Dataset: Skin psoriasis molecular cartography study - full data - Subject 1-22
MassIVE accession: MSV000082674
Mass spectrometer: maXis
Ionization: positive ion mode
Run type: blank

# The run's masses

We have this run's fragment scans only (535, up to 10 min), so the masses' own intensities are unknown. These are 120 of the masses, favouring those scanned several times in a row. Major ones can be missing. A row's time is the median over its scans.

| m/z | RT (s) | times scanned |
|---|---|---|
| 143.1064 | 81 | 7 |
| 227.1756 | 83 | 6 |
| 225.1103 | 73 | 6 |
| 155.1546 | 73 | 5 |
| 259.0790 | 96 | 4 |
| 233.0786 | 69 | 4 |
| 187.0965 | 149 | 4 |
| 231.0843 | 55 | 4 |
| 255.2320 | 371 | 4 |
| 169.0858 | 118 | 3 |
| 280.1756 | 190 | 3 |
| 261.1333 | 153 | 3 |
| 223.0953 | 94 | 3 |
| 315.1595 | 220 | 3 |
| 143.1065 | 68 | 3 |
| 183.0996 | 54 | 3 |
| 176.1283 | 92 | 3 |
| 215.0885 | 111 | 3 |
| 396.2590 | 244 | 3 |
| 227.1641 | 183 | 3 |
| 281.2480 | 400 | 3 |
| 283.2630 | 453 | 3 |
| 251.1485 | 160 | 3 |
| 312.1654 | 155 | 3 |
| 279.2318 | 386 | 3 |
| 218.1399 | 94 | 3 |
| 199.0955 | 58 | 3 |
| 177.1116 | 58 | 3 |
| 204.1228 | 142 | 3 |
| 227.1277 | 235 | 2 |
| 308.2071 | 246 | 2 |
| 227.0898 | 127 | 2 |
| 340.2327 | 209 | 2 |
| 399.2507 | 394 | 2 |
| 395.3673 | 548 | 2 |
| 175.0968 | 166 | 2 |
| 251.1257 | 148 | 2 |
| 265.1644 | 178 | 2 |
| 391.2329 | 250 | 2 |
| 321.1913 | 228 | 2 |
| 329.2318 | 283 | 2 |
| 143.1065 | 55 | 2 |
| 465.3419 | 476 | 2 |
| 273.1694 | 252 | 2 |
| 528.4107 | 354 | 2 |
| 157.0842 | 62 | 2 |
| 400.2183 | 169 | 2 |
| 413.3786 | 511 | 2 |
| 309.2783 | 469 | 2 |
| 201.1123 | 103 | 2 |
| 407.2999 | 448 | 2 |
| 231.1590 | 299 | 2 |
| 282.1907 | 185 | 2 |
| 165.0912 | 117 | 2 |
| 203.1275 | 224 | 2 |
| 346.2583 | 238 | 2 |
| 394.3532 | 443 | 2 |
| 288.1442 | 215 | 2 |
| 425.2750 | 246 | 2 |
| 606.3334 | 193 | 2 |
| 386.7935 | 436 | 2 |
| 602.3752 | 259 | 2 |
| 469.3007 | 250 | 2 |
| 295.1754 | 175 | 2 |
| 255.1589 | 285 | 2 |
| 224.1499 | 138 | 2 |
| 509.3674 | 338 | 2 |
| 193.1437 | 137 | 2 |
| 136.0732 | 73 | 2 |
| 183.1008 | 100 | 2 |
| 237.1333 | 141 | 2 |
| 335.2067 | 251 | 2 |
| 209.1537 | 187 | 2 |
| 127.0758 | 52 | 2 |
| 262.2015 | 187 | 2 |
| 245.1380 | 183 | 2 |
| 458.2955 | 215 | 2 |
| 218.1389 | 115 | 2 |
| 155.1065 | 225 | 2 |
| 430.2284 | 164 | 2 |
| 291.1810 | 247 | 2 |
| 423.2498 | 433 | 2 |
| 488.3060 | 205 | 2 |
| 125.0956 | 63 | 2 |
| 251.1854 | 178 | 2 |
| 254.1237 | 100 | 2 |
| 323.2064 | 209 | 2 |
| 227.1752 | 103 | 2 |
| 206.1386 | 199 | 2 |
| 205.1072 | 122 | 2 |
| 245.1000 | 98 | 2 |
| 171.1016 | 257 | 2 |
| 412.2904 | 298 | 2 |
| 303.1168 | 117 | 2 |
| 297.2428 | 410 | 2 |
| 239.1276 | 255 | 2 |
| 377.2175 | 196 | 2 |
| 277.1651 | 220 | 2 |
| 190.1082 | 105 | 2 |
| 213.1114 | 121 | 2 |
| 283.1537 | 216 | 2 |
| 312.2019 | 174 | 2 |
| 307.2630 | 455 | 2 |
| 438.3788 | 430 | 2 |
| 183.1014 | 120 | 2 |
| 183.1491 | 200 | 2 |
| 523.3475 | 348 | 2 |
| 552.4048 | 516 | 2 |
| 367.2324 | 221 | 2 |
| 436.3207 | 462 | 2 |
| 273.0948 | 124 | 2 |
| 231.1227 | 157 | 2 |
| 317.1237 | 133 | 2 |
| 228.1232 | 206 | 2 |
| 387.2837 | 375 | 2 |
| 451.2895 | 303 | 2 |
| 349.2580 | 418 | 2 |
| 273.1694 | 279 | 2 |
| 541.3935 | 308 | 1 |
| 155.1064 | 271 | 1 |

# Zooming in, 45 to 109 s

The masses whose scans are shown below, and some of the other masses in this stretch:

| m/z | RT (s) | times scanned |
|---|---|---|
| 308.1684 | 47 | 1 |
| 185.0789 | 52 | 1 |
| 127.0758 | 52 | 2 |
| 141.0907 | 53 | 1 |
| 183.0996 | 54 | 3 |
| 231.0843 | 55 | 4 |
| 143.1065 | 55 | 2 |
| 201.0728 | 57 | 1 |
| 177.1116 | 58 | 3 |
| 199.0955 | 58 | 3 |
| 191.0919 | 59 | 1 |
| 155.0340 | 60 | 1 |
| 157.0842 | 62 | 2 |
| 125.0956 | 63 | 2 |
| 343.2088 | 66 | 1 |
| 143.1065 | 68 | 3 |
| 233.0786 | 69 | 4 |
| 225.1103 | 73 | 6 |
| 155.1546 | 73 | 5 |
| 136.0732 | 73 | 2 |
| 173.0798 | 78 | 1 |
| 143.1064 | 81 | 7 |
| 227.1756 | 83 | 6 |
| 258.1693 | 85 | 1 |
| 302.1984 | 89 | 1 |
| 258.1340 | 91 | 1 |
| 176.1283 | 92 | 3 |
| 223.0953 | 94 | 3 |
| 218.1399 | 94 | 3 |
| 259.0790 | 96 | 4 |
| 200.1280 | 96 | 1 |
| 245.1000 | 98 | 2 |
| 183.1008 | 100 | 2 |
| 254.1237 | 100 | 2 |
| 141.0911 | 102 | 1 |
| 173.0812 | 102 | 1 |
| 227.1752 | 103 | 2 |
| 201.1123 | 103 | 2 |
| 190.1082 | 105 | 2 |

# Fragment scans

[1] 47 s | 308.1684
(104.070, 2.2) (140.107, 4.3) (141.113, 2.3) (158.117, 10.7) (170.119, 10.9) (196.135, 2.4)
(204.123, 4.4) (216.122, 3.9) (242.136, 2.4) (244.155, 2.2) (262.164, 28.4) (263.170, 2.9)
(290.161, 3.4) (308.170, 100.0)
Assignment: Ion C13H26NO7+, likely [M+H]+ of C13H25NO7; structure open.
Possible structures for C13H25NO7 [M+H]+ (probability):
  O=C(O)CCCCCCC(NCC(O)C(O)CO)C(=O)O (in silico): 22%
  none of these: 78%

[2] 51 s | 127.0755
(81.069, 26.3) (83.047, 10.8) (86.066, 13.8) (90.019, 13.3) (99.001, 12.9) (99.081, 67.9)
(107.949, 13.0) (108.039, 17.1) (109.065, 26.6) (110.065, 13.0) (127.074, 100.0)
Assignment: Ion C7H11O2+, likely [M+H]+ of C7H10O2; structure open.
Possible structures for C7H10O2 [M+H]+ (probability):
  3-Methyl-1,2-cyclohexanedione, CC1CCCC(=O)C1=O: 23%
  3,4-Dimethyl-1,2-cyclopentanedione, CC1CC(=O)C(=O)C1C: 6%
  [(1R,2S)-2-ethenyl-1-methylcyclopropyl] formate, C=CC1CC1(C)OC=O: 5%
  none of these: 66%

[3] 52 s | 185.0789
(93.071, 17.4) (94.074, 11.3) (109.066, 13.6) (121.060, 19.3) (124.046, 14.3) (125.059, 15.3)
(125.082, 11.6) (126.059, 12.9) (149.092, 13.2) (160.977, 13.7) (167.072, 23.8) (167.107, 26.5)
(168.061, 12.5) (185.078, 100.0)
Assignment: No confident match or formula.

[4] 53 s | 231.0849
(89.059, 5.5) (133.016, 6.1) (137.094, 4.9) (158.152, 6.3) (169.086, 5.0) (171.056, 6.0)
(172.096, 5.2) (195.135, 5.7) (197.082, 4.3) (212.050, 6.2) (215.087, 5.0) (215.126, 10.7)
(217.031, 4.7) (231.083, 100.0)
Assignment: Ion formula probably C8H16NaO6+. Another ion of the same compound would help confirm this.

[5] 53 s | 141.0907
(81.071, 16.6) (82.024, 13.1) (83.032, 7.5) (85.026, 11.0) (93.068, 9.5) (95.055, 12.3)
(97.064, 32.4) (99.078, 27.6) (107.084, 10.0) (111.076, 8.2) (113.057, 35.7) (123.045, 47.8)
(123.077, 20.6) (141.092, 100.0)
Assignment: Ion C8H13O2+, likely [M+H]+ of C8H12O2; structure open.

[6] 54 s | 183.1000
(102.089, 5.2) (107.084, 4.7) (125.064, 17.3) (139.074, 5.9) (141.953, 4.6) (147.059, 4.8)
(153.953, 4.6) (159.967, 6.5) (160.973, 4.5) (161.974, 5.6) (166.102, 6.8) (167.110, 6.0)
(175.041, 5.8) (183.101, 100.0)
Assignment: The ion is C10H15O3+. This scan alone may not settle the call.

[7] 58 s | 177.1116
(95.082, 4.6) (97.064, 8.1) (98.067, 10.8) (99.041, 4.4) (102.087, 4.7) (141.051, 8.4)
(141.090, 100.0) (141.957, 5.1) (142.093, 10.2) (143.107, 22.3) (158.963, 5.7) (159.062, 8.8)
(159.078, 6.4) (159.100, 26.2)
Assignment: Ion C8H17O4+, likely [M+H]+ of C8H16O4; structure open.

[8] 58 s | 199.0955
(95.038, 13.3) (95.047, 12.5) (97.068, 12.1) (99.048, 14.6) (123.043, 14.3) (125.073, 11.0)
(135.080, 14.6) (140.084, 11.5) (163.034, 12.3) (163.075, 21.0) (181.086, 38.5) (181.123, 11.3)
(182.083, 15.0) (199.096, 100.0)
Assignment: Ion formula probably C10H15O4+.

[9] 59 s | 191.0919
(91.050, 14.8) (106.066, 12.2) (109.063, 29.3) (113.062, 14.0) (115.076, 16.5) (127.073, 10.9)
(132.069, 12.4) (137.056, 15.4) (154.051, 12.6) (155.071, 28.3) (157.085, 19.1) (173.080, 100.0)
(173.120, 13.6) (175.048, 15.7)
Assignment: Ion C8H15O5+, likely [M+H]+ of C8H14O5; structure open.

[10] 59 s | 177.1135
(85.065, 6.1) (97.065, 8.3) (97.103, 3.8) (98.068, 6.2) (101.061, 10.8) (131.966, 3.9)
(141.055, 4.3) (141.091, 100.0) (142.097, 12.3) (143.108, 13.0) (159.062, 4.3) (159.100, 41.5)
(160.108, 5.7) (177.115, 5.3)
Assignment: Ion C8H17O4+, likely [M+H]+ of C8H16O4; structure open. This scan alone may not settle the call.

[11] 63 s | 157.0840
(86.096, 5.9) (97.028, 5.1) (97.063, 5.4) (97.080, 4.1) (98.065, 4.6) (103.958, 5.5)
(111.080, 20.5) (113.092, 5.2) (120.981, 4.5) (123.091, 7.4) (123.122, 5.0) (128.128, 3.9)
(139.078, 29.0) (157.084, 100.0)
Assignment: Mass differences fit C2H4O2 to 97.063.

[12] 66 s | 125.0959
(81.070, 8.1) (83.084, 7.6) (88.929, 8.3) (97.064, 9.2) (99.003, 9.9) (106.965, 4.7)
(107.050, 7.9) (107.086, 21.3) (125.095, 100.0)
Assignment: Assigned ions: 107.086 C8H11+, 97.064 C6H9O+, 81.070 C6H9+. Ion C8H13O+, likely [M+H]+ of C8H12O; structure open.
Possible structures for C8H12O [M+H]+ (probability):
  1-Acetyl-1-cyclohexene, CC(=O)C1=CCCCC1: 14%
  1-(3-methylcyclopent-2-en-1-yl)ethanone, CC(=O)C1C=C(C)CC1: 5%
  Bicyclo[2.1.1]hexan-2-ol, 2-ethenyl-, C=CC1(O)CC2CC1C2: 4%
  none of these: 77%

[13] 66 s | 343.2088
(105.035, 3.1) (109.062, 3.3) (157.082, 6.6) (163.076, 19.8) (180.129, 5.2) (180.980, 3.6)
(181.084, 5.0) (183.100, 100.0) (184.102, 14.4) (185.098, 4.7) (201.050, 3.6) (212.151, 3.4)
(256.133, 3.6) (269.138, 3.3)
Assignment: The ion is C16H32NaO6+. This scan alone may not settle the call.

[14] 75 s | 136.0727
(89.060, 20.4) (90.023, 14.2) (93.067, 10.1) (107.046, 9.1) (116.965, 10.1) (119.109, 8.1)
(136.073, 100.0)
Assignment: Ion formula probably C6H11NNaO+. This scan alone may not settle the call.

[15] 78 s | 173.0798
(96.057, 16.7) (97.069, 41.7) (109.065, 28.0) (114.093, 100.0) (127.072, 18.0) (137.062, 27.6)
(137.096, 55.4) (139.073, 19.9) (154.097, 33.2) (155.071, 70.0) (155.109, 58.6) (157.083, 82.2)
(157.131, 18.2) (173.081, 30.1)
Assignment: Ion formula probably C8H13O4+. This scan alone may not settle the call. Much of the strong signal is not assigned to this ion.

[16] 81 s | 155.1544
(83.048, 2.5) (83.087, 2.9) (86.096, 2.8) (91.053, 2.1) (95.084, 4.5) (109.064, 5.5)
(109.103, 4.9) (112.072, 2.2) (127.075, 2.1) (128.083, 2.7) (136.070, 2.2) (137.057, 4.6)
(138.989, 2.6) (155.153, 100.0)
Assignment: Low-mass fragments fit 86.096 C5H12N+. Possible markers: 86.096 (leucine or isoleucine immonium).

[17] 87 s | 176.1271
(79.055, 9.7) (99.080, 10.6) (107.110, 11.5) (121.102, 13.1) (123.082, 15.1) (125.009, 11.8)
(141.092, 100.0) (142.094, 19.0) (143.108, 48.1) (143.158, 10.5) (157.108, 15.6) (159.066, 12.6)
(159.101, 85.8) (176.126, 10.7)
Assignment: Ion formula probably C8H18NO3+.

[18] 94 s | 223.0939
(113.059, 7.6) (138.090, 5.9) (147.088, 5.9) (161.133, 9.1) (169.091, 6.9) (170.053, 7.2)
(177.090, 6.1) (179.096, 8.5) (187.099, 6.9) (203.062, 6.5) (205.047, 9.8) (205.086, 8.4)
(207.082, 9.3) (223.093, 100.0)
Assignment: Ion formula probably C10H16NaO4+. This scan alone may not settle the call.

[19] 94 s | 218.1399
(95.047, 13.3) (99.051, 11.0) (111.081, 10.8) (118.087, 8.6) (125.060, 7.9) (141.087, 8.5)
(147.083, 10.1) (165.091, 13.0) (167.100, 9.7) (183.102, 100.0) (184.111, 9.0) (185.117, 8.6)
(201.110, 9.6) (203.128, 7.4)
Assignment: Ion formula probably C10H20NO4+.

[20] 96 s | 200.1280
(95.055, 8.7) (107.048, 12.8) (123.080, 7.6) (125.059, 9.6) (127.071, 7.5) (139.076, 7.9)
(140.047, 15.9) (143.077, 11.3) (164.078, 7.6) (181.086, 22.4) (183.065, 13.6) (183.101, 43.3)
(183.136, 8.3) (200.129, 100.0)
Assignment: Assigned ions: 183.101 C10H15O3+, 107.048 C7H7O+. The ion is C10H18NO3+.

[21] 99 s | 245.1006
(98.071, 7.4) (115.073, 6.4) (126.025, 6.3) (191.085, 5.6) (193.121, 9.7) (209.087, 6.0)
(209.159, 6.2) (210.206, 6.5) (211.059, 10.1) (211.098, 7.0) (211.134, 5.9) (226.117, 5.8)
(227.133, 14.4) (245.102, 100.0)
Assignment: Unknown.

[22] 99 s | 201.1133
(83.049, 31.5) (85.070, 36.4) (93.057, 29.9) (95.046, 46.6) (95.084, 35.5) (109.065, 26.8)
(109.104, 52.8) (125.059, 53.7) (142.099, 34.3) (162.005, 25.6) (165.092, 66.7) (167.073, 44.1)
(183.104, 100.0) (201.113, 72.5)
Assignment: Ion formula probably C10H17O4+. Another ion of the same compound would help confirm this.

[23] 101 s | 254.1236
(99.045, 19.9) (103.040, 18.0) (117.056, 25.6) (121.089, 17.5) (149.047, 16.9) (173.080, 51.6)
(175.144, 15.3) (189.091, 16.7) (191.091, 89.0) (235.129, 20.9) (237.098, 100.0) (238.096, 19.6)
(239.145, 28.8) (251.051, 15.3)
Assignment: Formula candidates: C9H20NO7+, score 0.72. Top candidate: [M+NH4]+ of C9H16O7. Assuming C9H20NO7+: assigned product ions: 237.098 C9H17O7+, 191.091 C8H15O5+, 173.080 C8H13O4+, 99.045 C5H7O2+. Mass differences fit NH3 to 237.098.

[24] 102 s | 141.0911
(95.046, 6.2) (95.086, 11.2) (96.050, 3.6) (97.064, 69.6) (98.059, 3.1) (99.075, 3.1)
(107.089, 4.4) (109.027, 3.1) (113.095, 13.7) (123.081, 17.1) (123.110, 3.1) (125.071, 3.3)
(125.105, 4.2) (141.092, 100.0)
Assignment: Ion C8H13O2+, likely [M+H]+ of C8H12O2; structure open. This scan alone may not settle the call.

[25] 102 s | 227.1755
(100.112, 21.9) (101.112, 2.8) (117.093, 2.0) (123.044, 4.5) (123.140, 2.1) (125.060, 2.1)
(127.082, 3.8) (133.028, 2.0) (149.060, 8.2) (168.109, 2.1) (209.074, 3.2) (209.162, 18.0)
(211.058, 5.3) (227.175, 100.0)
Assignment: Ion C12H23N2O2+, likely [M+H]+ of C12H22N2O2; structure open.

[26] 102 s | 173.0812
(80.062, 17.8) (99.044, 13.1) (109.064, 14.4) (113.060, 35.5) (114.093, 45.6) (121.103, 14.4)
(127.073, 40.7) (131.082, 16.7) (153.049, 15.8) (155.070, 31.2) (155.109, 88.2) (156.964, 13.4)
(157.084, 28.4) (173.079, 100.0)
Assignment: Assigned ions: 155.070 C8H11O3+, 113.060 C6H9O2+, 109.064 C7H9O+, 99.044 C5H7O2+. Ion C8H13O4+, likely [M+H]+ of C8H12O4; structure open.

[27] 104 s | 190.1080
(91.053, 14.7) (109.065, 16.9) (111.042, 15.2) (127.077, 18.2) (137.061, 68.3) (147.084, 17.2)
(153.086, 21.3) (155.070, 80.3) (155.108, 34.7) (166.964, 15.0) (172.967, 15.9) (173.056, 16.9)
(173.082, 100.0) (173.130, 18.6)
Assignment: Elutes with scan 26, and together they fit one molecule, C8H12O4, as [M+H]+ there and [M+NH4]+ here. So this ion is probably C8H16NO4+.

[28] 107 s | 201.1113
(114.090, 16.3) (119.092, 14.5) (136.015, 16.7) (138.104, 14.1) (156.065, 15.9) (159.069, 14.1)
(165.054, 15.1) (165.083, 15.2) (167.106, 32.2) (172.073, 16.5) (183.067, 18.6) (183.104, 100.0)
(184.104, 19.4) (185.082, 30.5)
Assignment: Ion formula probably C10H17O4+. This scan alone may not settle the call.

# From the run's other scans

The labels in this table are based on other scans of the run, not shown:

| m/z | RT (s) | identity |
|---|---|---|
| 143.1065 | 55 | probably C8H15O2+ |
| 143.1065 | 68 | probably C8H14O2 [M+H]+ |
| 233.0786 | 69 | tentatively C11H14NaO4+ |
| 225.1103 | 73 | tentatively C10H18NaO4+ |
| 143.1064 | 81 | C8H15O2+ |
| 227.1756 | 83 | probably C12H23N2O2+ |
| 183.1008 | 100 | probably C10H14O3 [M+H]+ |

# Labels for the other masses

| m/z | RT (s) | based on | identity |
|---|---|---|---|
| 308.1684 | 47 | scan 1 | probably C13H25NO7 [M+H]+ |
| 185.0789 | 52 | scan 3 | not assigned |
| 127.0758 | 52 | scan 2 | probably C7H10O2 [M+H]+ |
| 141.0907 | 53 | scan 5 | probably C8H12O2 [M+H]+ |
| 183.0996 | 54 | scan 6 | probably C10H15O3+ |
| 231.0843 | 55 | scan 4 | tentatively C8H16NaO6+ |
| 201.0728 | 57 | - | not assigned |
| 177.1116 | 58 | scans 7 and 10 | probably C8H16O4 [M+H]+ |
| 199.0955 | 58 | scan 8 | tentatively C10H15O4+ |
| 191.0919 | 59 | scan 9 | probably C8H14O5 [M+H]+ |
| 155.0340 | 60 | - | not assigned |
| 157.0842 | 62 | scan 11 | not assigned |
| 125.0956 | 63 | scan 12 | probably C8H12O [M+H]+ |
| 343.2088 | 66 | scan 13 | probably C16H32NaO6+ |
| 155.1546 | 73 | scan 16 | not assigned |
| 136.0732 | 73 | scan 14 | tentatively C6H11NNaO+ |
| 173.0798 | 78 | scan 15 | tentatively C8H13O4+ (the spectrum may be mixed) |
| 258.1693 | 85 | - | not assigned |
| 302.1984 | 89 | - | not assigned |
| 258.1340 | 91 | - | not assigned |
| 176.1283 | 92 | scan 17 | tentatively C8H18NO3+ |
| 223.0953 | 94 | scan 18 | tentatively C10H16NaO4+ |
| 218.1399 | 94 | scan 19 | tentatively C10H20NO4+ |
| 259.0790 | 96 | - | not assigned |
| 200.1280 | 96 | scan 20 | probably C10H18NO3+ |
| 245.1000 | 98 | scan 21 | not assigned |
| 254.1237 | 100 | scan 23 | not assigned |
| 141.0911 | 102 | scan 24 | probably C8H12O2 [M+H]+ |
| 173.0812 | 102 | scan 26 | probably C8H12O4 [M+H]+ |
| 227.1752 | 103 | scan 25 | probably C12H22N2O2 [M+H]+ |
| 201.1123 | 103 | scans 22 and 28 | tentatively C10H17O4+ |
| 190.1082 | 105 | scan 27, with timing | probably [M+NH4]+ of the molecule that gives 173.0812 (C8H12O4) |

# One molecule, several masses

- At 102 s, 2 masses probably come from one molecule, C8H12O4: 173.0812 [M+H]+ and 190.1082 [M+NH4]+.